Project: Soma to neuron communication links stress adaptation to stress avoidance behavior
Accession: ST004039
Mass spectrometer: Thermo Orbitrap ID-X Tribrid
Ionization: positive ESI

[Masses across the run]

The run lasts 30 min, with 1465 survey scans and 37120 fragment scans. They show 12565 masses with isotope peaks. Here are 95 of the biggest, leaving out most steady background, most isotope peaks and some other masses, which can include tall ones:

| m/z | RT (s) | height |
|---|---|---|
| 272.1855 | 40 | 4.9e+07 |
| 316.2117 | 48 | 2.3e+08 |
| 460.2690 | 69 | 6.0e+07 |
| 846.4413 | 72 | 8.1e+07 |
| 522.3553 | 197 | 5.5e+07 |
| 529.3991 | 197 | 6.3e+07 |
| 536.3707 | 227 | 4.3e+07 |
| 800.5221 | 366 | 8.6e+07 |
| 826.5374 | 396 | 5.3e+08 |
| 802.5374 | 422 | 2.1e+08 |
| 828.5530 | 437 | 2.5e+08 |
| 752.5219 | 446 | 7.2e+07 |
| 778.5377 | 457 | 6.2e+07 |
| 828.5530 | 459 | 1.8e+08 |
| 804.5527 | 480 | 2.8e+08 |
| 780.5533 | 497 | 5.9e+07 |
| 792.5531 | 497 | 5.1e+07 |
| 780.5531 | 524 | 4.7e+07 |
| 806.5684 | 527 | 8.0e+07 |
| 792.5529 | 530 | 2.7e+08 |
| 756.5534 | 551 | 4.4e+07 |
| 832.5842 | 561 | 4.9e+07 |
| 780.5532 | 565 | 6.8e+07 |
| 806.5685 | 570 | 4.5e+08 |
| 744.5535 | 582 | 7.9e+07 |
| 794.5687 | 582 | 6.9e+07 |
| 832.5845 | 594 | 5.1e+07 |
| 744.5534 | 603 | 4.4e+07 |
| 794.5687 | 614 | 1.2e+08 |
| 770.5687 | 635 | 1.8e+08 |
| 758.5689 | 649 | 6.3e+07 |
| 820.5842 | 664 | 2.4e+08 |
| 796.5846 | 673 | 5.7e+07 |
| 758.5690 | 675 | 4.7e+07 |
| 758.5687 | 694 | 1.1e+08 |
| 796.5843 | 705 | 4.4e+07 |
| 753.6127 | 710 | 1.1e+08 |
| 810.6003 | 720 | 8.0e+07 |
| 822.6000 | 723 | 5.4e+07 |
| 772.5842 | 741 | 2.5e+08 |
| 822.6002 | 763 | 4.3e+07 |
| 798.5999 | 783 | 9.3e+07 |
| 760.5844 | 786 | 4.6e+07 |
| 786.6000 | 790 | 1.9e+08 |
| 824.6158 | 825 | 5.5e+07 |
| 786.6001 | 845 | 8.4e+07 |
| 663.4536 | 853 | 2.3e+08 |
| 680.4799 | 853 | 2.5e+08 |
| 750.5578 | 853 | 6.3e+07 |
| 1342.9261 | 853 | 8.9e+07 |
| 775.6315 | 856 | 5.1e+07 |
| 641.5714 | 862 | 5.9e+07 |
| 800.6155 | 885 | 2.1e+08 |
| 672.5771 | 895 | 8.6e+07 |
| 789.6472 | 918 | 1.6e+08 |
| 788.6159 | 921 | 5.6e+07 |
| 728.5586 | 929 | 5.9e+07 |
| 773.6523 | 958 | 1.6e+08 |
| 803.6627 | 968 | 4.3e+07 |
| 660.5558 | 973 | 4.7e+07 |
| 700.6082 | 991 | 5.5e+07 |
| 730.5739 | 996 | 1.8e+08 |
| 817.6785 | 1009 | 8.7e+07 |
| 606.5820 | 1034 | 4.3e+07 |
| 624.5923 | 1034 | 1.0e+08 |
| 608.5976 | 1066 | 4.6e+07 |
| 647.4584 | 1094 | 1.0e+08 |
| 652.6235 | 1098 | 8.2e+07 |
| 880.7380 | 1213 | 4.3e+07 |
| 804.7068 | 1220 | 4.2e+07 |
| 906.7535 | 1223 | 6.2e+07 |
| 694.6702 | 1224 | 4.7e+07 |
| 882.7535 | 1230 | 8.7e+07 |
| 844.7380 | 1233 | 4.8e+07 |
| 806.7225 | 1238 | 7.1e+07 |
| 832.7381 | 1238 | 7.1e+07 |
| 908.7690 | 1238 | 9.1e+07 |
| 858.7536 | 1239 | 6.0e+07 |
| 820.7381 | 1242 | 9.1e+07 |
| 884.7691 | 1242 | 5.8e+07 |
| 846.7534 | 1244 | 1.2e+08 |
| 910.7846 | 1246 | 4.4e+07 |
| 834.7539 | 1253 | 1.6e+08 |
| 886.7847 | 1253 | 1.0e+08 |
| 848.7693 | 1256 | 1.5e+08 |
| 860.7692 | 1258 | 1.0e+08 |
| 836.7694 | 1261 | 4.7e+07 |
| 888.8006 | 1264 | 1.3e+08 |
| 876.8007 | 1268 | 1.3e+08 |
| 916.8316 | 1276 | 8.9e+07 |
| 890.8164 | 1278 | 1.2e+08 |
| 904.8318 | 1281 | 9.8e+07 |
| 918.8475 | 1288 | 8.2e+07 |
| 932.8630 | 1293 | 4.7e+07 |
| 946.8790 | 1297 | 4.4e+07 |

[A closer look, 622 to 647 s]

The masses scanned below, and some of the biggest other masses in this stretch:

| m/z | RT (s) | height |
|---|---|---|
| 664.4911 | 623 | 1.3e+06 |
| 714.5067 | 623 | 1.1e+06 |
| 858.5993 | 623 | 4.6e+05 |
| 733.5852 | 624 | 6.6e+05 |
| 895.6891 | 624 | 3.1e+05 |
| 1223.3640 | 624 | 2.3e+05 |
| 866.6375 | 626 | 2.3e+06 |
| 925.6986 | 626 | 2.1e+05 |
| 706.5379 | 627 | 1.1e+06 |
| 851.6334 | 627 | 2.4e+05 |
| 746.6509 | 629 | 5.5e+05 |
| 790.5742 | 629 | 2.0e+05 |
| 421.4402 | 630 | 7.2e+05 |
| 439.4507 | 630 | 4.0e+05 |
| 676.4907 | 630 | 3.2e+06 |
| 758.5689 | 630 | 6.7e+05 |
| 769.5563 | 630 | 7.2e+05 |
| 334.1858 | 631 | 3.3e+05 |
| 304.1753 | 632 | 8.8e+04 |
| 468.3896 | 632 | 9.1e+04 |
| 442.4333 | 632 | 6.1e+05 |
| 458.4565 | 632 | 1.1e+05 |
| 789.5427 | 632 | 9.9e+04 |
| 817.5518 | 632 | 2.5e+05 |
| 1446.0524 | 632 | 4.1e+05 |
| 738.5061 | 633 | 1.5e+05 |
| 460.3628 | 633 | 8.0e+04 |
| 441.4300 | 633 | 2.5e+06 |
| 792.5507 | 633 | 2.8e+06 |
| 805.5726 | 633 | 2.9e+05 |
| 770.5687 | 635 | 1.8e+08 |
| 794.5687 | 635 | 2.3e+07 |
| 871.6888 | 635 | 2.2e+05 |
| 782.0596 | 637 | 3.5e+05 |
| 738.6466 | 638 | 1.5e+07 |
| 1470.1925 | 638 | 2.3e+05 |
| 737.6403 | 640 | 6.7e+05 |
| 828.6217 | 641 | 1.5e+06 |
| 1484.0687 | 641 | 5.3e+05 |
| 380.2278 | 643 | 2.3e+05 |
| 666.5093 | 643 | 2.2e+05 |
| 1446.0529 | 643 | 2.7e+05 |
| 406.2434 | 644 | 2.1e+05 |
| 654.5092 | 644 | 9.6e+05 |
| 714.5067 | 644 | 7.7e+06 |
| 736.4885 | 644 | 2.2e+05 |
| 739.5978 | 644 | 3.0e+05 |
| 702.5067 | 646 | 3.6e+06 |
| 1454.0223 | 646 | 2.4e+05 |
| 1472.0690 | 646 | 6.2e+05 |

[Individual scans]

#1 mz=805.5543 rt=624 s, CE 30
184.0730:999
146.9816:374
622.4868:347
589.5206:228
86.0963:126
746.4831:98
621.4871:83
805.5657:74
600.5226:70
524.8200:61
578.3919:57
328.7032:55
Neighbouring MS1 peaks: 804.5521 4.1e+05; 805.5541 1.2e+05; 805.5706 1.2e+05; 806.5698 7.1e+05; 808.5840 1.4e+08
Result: Ion formula C44H80NNaO8P+; adduct and structure open. Likely class: Glycerophospholipids. The selected precursor is its M+1 isotope peak. The spectrum may be mixed.

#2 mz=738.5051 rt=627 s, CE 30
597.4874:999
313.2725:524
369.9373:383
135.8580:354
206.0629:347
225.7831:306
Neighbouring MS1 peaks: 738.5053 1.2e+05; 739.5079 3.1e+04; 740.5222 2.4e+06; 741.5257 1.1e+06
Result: [M+H]+ of PE 36:5, C41H72NO8P (rule-based lipid annotation).
Peak assignments:
  313.2725 C19H37O3+
  597.4874 C39H65O4+

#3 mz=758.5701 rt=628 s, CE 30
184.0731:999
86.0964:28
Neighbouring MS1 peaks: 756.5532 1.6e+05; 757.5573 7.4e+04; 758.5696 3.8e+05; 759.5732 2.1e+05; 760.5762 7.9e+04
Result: Fragments are those of a phosphatidylcholine. Mass fits PC 34:2, C42H80NO8P, as [M+H]+. Only the total of carbons and double bonds is known.
Peak assignments:
  184.0731 C5H15NO4P+

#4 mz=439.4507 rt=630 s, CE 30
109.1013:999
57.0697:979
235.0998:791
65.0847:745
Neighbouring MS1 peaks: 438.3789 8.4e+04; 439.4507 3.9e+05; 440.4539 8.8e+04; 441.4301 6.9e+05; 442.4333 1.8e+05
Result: Tentative composition C29H59O2+.
Candidates for C29H58O2 [M+H]+, with the chance of each:
  Methyl octacosanoate, CCCCCCCCCCCCCCCCCCCCCCCCCCCC(=O)OC (0.16)
  hexyl tricosanoate, CCCCCCCCCCCCCCCCCCCCCCC(=O)OCCCCCC (0.03)
  something else (0.81)
Peak assignments:
  57.0697 C4H9+
  109.1013 C8H13+

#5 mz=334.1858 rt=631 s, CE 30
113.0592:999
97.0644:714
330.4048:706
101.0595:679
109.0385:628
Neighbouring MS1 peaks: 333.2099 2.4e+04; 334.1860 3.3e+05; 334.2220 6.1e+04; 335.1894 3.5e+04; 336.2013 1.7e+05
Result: Ion formula C15H28NO7+; adduct and structure open. This scan alone may not settle the call.
Peak assignments:
  97.0644 C6H9O+
  101.0595 C5H9O2+
  113.0592 C6H9O2+

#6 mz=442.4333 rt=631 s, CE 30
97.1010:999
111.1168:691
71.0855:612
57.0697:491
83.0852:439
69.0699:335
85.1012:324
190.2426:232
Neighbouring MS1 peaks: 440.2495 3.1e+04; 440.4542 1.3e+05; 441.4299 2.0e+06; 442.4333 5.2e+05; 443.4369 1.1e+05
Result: Ion formula C28H57O3+; adduct and structure open. The selected precursor is its M+1 isotope peak.

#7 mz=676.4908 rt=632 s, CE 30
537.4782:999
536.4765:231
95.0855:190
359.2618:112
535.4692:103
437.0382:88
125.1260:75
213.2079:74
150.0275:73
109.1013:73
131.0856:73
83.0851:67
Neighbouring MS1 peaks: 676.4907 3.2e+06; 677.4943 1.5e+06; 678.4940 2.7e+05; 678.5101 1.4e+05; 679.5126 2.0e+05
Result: Ion formula C36H71NO8P+; adduct and structure open.
Peak assignments:
  83.0851 C6H11+
  95.0855 C7H11+
  109.1013 C8H13+
  131.0856 C10H11+

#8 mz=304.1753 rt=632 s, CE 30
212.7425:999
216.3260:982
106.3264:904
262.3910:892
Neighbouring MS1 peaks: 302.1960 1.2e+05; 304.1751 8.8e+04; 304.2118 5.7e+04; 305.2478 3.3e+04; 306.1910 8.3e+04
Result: Tentative composition C14H26NO6+. Another ion of the same compound would help confirm this. Some main peaks are unassigned, so the spectrum may be mixed.

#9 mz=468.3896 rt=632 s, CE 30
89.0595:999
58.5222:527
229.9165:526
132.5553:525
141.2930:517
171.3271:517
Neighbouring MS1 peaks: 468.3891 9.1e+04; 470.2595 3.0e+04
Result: Tentative composition C24H54NO7+. This scan alone may not settle the call. Some main peaks are unassigned, so the spectrum may be mixed.

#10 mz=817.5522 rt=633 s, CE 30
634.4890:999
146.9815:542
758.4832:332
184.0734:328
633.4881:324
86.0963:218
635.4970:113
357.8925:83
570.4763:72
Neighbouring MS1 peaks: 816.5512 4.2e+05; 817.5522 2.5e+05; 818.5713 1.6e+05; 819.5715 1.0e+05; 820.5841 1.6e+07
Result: Tentative composition C45H80NNaO8P+. The selected precursor is its M+1 isotope peak.

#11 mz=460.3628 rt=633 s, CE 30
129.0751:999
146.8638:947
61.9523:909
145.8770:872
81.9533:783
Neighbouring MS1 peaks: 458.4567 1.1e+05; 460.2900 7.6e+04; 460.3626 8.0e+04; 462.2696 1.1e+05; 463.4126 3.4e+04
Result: Tentative composition C25H50NO6+. This scan alone may not settle the call. Some main peaks are unassigned, so the spectrum may be mixed.

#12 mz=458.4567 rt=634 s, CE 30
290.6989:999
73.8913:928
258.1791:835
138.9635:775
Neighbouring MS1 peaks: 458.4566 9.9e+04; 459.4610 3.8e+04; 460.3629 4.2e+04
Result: Ion formula C28H60NO3+; adduct and structure open. Another ion of the same compound would help confirm this. Some main peaks are unassigned, so the spectrum may be mixed.

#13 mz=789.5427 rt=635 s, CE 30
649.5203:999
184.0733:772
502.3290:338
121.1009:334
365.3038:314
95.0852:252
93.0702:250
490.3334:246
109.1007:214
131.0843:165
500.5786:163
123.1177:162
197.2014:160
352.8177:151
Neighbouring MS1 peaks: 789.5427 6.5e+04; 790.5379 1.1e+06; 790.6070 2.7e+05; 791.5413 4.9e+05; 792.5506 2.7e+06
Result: By mass alone: 121.1009 C9H13+, 109.1007 C8H13+, 95.0852 C7H11+. No confident formula. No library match.

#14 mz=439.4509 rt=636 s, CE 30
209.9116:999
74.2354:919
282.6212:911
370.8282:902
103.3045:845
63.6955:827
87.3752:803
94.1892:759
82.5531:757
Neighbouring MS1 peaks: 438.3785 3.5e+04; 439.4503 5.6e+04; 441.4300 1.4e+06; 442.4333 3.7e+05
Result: Tentative composition C29H59O2+. Another ion of the same compound would help confirm this. Some main peaks are unassigned, so the spectrum may be mixed.

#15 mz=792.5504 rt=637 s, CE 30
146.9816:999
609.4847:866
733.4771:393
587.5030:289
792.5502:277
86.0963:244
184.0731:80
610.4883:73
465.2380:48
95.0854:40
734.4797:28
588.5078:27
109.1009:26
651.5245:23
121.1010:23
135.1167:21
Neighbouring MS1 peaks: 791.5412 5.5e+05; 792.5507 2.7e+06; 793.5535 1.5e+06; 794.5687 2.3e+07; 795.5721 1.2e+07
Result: Tentative composition C43H80NNaO8P+.
Peak assignments:
  86.0963 C5H12N+
  146.9816 C2H5NaO4P+
  587.5030 C38H67O4+
  733.4771 C40H71NaO8P+
  792.5502 C43H80NNaO8P+ (precursor)

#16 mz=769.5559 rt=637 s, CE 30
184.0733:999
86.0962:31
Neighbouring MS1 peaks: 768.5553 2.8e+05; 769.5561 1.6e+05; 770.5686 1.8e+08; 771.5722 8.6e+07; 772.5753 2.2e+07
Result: Tentative composition C43H79NO8P+.

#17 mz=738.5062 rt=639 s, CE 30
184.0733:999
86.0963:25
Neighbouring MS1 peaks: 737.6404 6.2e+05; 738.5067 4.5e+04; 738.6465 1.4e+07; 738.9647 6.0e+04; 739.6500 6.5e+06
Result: Tentative composition C41H73NO8P+. Likely class: Glycerophospholipids. This scan alone may not settle the call. The spectrum may be mixed.
Peak assignments:
  184.0733 C5H15NO4P+

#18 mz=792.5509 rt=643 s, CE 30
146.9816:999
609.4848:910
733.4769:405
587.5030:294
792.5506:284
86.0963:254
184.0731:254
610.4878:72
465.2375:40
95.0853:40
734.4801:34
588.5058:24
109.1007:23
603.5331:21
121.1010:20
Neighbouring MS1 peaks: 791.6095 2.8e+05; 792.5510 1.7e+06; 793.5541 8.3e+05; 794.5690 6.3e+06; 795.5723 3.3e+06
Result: Tentative composition C43H80NNaO8P+.
Peak assignments:
  86.0963 C5H12N+
  146.9816 C2H5NaO4P+
  465.2375 C23H39NaO6P+
  587.5030 C38H67O4+
  733.4769 C40H71NaO8P+
  792.5506 C43H80NNaO8P+ (precursor)

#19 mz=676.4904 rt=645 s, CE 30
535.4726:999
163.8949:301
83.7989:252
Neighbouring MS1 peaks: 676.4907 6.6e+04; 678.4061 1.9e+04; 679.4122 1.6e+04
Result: Tentative composition C36H71NO8P+. Likely class: Glycerophospholipids. This scan alone may not settle the call.

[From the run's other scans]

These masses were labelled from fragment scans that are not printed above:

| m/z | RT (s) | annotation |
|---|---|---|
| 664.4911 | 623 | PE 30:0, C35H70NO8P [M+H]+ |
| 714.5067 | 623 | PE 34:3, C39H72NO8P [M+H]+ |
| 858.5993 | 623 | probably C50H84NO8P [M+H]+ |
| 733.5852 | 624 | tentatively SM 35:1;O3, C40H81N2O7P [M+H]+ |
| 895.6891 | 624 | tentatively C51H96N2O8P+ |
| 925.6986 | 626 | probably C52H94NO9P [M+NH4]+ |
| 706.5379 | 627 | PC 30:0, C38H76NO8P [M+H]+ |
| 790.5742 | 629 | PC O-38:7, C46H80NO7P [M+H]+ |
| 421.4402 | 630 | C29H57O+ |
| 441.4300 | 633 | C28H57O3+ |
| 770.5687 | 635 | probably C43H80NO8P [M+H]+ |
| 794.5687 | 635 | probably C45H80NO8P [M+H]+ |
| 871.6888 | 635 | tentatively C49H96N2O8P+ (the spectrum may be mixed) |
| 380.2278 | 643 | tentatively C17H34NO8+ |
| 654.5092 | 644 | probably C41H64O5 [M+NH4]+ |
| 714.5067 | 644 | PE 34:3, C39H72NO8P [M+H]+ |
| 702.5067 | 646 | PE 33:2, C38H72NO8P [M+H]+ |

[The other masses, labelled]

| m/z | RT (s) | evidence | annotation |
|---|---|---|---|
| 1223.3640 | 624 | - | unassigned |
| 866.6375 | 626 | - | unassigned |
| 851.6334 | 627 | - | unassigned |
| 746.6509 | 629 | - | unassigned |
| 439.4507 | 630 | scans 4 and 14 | tentatively C29H59O2+ |
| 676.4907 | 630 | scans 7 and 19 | C36H71NO8P+ |
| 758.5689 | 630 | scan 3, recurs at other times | PC 34:2, C42H80NO8P [M+H]+ (perhaps background, or a peak's tail) |
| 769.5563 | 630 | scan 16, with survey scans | probably an isotope peak of 768.5535 |
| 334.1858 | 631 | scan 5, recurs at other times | probably C15H28NO7+ (perhaps background, or a peak's tail) |
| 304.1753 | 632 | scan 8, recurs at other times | tentatively C14H26NO6+ (the spectrum may be mixed) (perhaps background, or a peak's tail) |
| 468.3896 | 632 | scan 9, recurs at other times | tentatively C24H54NO7+ (the spectrum may be mixed) (perhaps background, or a peak's tail) |
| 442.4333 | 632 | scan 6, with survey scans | probably an isotope peak of 441.4300 |
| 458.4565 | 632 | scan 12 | probably C28H60NO3+ (the spectrum may be mixed) |
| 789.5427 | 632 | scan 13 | unassigned |
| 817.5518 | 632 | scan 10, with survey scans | probably an isotope peak of 816.5515 |
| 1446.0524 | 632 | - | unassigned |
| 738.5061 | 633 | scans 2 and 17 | PE 36:5, C41H72NO8P [M+H]+ |
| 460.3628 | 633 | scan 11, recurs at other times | tentatively C25H50NO6+ (the spectrum may be mixed) (perhaps background, or a peak's tail) |
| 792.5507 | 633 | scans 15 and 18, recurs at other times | tentatively C43H80NNaO8P+ (perhaps background, or a peak's tail) |
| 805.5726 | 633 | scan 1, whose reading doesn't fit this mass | unassigned |
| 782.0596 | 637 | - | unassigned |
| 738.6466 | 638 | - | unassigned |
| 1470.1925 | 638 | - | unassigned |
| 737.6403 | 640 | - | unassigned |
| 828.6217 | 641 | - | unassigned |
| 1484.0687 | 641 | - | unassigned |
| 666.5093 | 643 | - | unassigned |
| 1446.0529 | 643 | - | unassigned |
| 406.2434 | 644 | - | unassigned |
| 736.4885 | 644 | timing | probably [M+Na]+ of the molecule that gives 714.5067 (PE 34:3) |
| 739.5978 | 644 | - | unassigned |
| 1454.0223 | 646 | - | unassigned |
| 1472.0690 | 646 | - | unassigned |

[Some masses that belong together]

- At 644 s, 2 masses probably come from one molecule, PE 34:3 (C39H72NO8P): 714.5067 [M+H]+ and 736.4885 [M+Na]+.